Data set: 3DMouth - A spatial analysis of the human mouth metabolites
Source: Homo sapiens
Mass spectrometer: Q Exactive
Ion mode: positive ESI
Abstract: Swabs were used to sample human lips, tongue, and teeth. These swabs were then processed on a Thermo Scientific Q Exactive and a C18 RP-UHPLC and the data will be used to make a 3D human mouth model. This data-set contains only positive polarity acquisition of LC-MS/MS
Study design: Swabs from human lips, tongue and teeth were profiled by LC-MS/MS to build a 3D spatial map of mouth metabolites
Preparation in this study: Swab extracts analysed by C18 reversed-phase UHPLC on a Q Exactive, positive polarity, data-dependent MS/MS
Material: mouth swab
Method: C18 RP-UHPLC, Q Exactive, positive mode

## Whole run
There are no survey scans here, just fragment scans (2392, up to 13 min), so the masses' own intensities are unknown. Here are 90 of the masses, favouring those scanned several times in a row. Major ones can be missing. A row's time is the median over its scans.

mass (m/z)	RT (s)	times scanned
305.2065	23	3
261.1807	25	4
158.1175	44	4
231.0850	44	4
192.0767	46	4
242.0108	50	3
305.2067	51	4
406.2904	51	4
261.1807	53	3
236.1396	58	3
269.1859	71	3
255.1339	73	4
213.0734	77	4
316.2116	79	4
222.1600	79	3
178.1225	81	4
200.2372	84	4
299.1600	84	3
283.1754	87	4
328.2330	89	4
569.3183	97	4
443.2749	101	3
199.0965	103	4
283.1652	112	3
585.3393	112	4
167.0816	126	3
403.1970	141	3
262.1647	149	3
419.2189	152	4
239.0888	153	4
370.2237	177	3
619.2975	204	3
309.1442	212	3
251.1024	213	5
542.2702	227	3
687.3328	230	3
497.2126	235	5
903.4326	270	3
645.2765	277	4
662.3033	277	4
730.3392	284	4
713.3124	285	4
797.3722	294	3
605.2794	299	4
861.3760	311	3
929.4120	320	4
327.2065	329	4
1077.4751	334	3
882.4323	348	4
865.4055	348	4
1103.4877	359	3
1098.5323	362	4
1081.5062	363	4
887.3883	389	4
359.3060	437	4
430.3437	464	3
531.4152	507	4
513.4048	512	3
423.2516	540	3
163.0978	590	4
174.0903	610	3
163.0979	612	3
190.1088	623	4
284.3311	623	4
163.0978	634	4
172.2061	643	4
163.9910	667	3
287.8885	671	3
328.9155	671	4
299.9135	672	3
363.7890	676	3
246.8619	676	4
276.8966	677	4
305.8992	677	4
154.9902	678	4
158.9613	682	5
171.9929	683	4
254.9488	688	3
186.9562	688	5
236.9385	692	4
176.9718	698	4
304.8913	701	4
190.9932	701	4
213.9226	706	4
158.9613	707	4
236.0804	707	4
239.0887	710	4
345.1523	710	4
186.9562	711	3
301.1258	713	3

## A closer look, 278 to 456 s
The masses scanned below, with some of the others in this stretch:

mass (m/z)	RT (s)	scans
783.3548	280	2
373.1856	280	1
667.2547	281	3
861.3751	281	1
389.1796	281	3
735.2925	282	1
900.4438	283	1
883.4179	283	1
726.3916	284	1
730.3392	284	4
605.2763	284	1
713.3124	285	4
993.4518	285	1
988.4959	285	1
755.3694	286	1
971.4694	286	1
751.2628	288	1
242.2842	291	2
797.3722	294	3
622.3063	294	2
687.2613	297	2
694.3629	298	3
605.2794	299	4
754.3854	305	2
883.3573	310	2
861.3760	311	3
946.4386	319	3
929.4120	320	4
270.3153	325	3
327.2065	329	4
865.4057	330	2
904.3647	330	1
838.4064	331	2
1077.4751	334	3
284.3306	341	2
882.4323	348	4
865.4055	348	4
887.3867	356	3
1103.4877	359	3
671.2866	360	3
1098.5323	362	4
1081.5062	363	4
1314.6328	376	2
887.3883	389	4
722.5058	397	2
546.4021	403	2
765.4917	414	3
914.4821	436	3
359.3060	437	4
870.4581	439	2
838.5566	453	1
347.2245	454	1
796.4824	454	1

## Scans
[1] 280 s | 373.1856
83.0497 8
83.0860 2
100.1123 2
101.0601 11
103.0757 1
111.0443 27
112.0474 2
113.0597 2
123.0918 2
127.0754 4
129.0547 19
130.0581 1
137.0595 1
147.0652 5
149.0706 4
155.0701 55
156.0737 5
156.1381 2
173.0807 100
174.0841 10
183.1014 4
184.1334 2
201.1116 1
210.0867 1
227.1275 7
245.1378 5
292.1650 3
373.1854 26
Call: Likely formula C18H28O8 ([M+H]+, ion C18H29O8+). Confidence 0.86.
Fragment ions:
- 83.0497 C5H7O+
- 101.0601 C5H9O2+
- 111.0443 C6H7O2+
- 127.0754 C7H11O2+
- 129.0547 C6H9O3+
- 147.0652 C6H11O4+
- 183.1014 C10H15O3+
- 227.1275 C12H19O4+
- 245.1378 C12H21O5+
- 373.1854 C18H29O8+ precursor
Chance of each structure for C18H28O8 [M+H]+:
- O=C1CCCCC(=O)OCCOC(=O)CCCCC(=O)OCCCCO1 (in silico): 0.12
- O=C1CCCCC(=O)OCCCCOC(=O)CCC(=O)OCCCCO1 (in silico): 0.03
- none of these: 0.85

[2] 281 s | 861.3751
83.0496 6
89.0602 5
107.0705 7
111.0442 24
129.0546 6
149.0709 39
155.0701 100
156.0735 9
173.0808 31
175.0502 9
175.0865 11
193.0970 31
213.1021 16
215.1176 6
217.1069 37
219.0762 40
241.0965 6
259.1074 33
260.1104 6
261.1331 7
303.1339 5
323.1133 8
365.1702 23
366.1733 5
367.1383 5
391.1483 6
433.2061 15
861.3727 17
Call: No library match. No formula scored well. Low-mass fragments fit 107.0705 C4H11O3+, 89.0602 C4H9O2+.

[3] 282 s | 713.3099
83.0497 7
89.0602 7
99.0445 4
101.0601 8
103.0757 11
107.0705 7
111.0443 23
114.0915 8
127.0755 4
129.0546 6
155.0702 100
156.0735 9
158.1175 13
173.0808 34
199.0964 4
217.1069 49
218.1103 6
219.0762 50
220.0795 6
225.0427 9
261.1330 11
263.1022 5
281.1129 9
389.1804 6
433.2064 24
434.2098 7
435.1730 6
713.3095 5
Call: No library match. No formula scored well. Low-mass fragments fit 107.0705 C4H11O3+, 89.0602 C4H9O2+.

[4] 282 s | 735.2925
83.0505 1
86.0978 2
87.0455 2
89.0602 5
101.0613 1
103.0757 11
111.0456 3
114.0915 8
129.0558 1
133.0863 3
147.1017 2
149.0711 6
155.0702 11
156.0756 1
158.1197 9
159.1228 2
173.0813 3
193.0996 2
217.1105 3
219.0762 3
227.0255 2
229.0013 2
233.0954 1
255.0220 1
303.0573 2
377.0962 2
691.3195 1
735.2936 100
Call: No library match. No formula scored well. Low-mass fragments fit 111.0456 C6H7O2+, 101.0613 C5H9O2+, 89.0602 C4H9O2+, 87.0455 C4H7O2+, 86.0978 C5H12N+. Commonly read as 89.0602 (polyethylene glycol unit), though other structures fit.

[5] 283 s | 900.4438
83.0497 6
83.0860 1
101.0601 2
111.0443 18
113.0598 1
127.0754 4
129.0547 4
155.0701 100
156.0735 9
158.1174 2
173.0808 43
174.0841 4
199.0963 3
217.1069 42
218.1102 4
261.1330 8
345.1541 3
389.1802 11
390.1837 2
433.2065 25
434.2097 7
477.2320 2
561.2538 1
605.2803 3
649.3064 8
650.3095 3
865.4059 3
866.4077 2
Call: Likely formula C40H66O21 ([M+NH4]+, ion C40H70NO21+). Confidence 0.85.
Fragment ions:
- 83.0497 C5H7O+
- 111.0443 C6H7O2+
- 129.0547 C6H9O3+
- 217.1069 C10H17O5+
- 261.1330 C12H21O6+
- 389.1802 C18H29O9+
- 649.3064 C30H49O15+

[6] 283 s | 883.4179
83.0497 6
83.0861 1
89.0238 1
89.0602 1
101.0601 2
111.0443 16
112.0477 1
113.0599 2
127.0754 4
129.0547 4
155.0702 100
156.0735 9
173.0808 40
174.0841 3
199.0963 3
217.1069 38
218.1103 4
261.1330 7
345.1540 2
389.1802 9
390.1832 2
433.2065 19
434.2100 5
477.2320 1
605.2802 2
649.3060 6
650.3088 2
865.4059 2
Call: Comes out with scan 5, and together they fit one molecule, C40H66O21, as [M+NH4]+ there and [M+H]+ here. So this ion is probably C40H67O21+.
Fragment ions:
- 83.0497 C5H7O+
- 111.0443 C6H7O2+
- 129.0547 C6H9O3+
- 217.1069 C10H17O5+
- 261.1330 C12H21O6+
- 389.1802 C18H29O9+
- 649.3060 C30H49O15+

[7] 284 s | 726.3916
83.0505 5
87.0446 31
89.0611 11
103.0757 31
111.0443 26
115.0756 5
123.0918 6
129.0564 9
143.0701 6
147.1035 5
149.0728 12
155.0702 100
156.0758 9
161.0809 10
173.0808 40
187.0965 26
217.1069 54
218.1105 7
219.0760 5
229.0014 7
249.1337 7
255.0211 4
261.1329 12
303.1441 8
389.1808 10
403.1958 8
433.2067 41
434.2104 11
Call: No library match. No formula scored well. Low-mass fragments fit 89.0611 C4H9O2+, 87.0446 C4H7O2+.

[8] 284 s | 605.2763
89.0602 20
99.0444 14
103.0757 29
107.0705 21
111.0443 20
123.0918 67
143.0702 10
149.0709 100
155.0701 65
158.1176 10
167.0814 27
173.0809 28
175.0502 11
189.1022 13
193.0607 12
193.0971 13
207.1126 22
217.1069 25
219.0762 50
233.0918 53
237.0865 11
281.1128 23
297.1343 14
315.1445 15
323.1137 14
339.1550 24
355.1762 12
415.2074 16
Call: Best ion formula, uncertain: C28H45O14+. This scan alone may not settle the call. Much of the strong signal is not assigned to this ion.

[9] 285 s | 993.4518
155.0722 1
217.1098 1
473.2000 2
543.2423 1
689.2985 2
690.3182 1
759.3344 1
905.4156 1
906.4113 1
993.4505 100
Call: Likely formula C44H74O23 ([M+Na]+, ion C44H74NaO23+). This ion alone may not settle the call. Confidence 0.73.
Fragment ions:
- 217.1098 C10H17O5+
- 993.4505 C44H74NaO23+ precursor

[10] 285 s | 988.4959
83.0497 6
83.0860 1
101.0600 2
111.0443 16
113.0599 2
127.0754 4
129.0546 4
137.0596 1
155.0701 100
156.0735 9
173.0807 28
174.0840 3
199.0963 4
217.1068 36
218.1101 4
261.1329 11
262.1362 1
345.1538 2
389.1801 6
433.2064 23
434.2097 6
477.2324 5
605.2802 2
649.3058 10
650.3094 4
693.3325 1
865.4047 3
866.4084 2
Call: Elutes with scan 9, and together they fit one molecule, C44H74O23, as [M+Na]+ there and [M+NH4]+ here. The ion is then C44H78NO23+.
Fragment ions:
- 83.0497 C5H7O+
- 111.0443 C6H7O2+
- 129.0546 C6H9O3+
- 217.1068 C10H17O5+
- 261.1329 C12H21O6+
- 389.1801 C18H29O9+
- 649.3058 C30H49O15+

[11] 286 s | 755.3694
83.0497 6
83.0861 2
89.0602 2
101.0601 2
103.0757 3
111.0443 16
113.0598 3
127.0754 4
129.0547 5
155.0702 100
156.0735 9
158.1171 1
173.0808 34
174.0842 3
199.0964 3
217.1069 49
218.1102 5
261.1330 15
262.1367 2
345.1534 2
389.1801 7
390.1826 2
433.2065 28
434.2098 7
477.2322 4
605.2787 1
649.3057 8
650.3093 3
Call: Likely formula C34H58O18 ([M+H]+, ion C34H59O18+). Confidence 0.72.
Fragment ions:
- 83.0497 C5H7O+
- 111.0443 C6H7O2+
- 127.0754 C7H11O2+
- 129.0547 C6H9O3+
- 217.1069 C10H17O5+
- 261.1330 C12H21O6+
- 389.1801 C18H29O9+
- 433.2065 C20H33O10+
- 649.3057 C30H49O15+

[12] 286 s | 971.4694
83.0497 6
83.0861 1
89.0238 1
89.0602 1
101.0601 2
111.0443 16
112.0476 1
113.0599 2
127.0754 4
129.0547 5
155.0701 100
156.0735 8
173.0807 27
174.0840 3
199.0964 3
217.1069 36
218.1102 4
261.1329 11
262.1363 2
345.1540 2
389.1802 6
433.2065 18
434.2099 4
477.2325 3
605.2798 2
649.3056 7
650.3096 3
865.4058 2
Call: Comes out with scan 9, and the two masses fit one molecule, C44H74O23, as [M+Na]+ there and [M+H]+ here. The ion is then C44H75O23+.
Fragment ions:
- 83.0497 C5H7O+
- 111.0443 C6H7O2+
- 129.0547 C6H9O3+
- 217.1069 C10H17O5+
- 261.1329 C12H21O6+
- 389.1802 C18H29O9+
- 649.3056 C30H49O15+

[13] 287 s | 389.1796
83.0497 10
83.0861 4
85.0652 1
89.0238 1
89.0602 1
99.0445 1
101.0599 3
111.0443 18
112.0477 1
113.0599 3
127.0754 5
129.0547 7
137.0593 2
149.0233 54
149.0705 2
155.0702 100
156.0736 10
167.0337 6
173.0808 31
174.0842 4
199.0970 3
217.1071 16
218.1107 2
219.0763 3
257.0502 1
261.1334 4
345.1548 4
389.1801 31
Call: Tentatively 1,4,7,14,17-pentaoxacyclotricosane-8,13,18,23-tetrone, O=C1CCCCC(=O)OCCOC(=O)CCCCC(=O)OCCOCCO1 (C18H28O9, [M+H]+). Confidence 0.65.
Fragment ions:
- 83.0497 C5H7O+
- 83.0861 C6H11+
- 111.0443 C6H7O2+
- 127.0754 C7H11O2+
- 129.0547 C6H9O3+
- 149.0233 C8H5O3+
- 167.0337 C8H7O4+
- 217.1071 C10H17O5+
- 345.1548 C16H25O8+ (loss of C2H4O)
- 389.1801 C18H29O9+ precursor
Chance of each structure for C18H28O9 [M+H]+:
- 1,4,7,14,17-pentaoxacyclotricosane-8,13,18,23-tetrone, O=C1CCCCC(=O)OCCOC(=O)CCCCC(=O)OCCOCCO1: 0.65
- none of these: 0.35

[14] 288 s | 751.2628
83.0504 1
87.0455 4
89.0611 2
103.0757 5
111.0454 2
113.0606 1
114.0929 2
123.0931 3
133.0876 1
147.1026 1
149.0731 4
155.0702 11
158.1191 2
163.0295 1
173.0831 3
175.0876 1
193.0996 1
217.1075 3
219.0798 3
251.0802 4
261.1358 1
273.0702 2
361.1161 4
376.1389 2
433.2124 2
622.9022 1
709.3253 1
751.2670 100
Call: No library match. No formula scored well. Low-mass fragments fit 123.0931 C7H11N2+, 114.0929 C6H12NO+, 89.0611 C4H9O2+, 87.0455 C4H7O2+. Commonly read as 89.0611 (polyethylene glycol unit), though other structures fit.

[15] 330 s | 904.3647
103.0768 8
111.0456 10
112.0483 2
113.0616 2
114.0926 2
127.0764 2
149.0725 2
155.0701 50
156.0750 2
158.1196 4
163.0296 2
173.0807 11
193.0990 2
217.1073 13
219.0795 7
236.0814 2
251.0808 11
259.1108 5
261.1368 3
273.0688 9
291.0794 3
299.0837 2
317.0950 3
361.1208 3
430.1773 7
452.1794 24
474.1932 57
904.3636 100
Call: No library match. No formula scored well. Low-mass fragments fit 111.0456 C6H7O2+, 103.0768 C5H11O2+.

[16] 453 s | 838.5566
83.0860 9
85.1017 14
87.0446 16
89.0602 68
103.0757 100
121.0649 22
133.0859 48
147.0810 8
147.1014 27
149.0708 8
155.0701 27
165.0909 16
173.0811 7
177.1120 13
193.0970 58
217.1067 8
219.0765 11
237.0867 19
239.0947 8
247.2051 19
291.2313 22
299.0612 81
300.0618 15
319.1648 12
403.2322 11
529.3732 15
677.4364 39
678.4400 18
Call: Best ion formula, uncertain: C42H80NO15+. This scan alone may not settle the call. Confidence 0.75.
Fragment ions:
- 83.0860 C6H11+
- 85.1017 C6H13+
- 87.0446 C4H7O2+
- 89.0602 C4H9O2+
- 103.0757 C5H11O2+
- 121.0649 C8H9O+
- 133.0859 C6H13O3+
- 147.0810 C10H11O+
- 147.1014 C7H15O3+
- 165.0909 C10H13O2+
- 177.1120 C8H17O4+
- 217.1067 C10H17O5+
- 247.2051 C17H27O+
- 291.2313 C19H31O2+
- 299.0612 C9H15O11+
- 403.2322 C20H35O8+
- 529.3732 C29H53O8+
- 677.4364 C31H65O15+

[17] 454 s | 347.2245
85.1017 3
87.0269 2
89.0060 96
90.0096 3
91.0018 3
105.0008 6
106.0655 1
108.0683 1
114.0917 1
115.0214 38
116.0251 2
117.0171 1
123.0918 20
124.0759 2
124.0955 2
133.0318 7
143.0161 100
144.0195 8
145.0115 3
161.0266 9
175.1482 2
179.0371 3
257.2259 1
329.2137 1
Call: [M+H]+ of C18H34O4S; a weak lead is 3-(3-dodecoxy-3-oxopropyl)sulfanylpropanoic acid, CCCCCCCCCCCCOC(=O)CCSCCC(=O)O or something close to it. Confidence 0.61.
Fragment ions:
- 89.0060 C3H5OS+
- 105.0008 C3H5O2S+
- 115.0214 C5H7OS+
- 133.0318 C5H9O2S+
- 143.0161 C6H7O2S+
- 161.0266 C6H9O3S+

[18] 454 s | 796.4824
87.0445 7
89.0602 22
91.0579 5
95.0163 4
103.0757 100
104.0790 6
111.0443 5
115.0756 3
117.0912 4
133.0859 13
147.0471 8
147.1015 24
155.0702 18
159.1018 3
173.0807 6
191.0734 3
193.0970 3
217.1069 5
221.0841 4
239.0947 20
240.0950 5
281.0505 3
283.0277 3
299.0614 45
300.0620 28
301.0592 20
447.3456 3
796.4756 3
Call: Best ion formula, uncertain: C35H74NO18+. This scan alone may not settle the call. Confidence 0.70.
Fragment ions:
- 87.0445 C4H7O2+
- 89.0602 C4H9O2+
- 103.0757 C5H11O2+
- 111.0443 C6H7O2+
- 117.0912 C6H13O2+
- 133.0859 C6H13O3+
- 147.1015 C7H15O3+
- 217.1069 C10H17O5+
- 299.0614 C9H15O11+

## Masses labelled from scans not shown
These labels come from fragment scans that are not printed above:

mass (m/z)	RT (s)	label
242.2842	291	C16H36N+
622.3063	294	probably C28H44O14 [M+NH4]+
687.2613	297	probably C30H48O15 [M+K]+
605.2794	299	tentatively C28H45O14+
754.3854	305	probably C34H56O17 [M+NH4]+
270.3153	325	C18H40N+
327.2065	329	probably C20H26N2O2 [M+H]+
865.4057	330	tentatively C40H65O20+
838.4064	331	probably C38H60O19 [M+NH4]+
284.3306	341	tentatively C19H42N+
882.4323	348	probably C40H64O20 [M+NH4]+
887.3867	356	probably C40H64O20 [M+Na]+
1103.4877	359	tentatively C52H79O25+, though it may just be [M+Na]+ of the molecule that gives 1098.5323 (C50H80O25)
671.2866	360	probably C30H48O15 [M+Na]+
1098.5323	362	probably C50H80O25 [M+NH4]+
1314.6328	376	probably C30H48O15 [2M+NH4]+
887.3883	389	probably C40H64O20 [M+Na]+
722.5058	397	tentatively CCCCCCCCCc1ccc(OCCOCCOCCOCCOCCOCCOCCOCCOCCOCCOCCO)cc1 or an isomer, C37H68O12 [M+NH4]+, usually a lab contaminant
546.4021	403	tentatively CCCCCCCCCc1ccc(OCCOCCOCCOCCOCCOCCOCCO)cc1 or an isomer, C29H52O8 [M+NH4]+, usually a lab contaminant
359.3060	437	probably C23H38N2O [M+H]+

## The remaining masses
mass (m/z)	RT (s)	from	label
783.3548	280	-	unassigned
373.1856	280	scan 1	probably C18H28O8 [M+H]+
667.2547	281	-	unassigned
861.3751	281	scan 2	unassigned
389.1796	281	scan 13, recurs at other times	tentatively 1,4,7,14,17-pentaoxacyclotricosane-8,13,18,23-tetrone, C18H28O9 [M+H]+, usually a lab contaminant (perhaps background, or a peak's tail)
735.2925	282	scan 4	unassigned
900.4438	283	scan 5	probably C40H66O21 [M+NH4]+
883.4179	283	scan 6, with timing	probably [M+H]+ of the molecule that gives 900.4438 (C40H66O21)
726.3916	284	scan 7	unassigned
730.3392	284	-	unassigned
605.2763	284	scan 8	tentatively C28H45O14+ (the spectrum may be mixed)
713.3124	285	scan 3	unassigned
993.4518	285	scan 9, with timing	probably [M+Na]+ of the molecule that gives 988.4959 (C44H74O23)
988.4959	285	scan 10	probably C44H74O23 [M+NH4]+
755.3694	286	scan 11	probably C34H58O18 [M+H]+
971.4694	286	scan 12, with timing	probably [M+H]+ of the molecule that gives 988.4959 (C44H74O23)
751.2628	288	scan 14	unassigned
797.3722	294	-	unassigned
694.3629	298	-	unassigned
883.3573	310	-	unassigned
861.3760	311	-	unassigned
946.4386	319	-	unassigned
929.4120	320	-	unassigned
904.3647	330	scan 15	unassigned
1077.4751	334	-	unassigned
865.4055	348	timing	probably [M+H]+ of the molecule that gives 882.4323 (C40H64O20)
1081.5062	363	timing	probably [M+H]+ of the molecule that gives 1098.5323 (C50H80O25)
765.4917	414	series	probably an ethoxylated polymer, in a series 44.026 Da apart in neutral mass
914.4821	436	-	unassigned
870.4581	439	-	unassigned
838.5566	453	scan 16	tentatively C42H80NO15+
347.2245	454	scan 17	tentatively 3-(3-dodecoxy-3-oxopropyl)sulfanylpropanoic acid or an isomer, C18H34O4S [M+H]+, usually a lab contaminant
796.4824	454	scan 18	tentatively C35H74NO18+, in a PEG-type series, so probably a contaminant

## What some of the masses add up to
- At 283 s, 2 masses probably come from one molecule, C40H66O21: 900.4438 [M+NH4]+ and 883.4179 [M+H]+.
- At 285 s, 3 masses probably come from one molecule, C44H74O23: 988.4959 [M+NH4]+, 971.4694 [M+H]+ and 993.4518 [M+Na]+.
- At 348 s, 2 masses probably come from one molecule, C40H64O20: 882.4323 [M+NH4]+ and 865.4055 [M+H]+.
- At 362 s, 2 masses probably come from one molecule, C50H80O25: 1098.5323 [M+NH4]+ and 1081.5062 [M+H]+.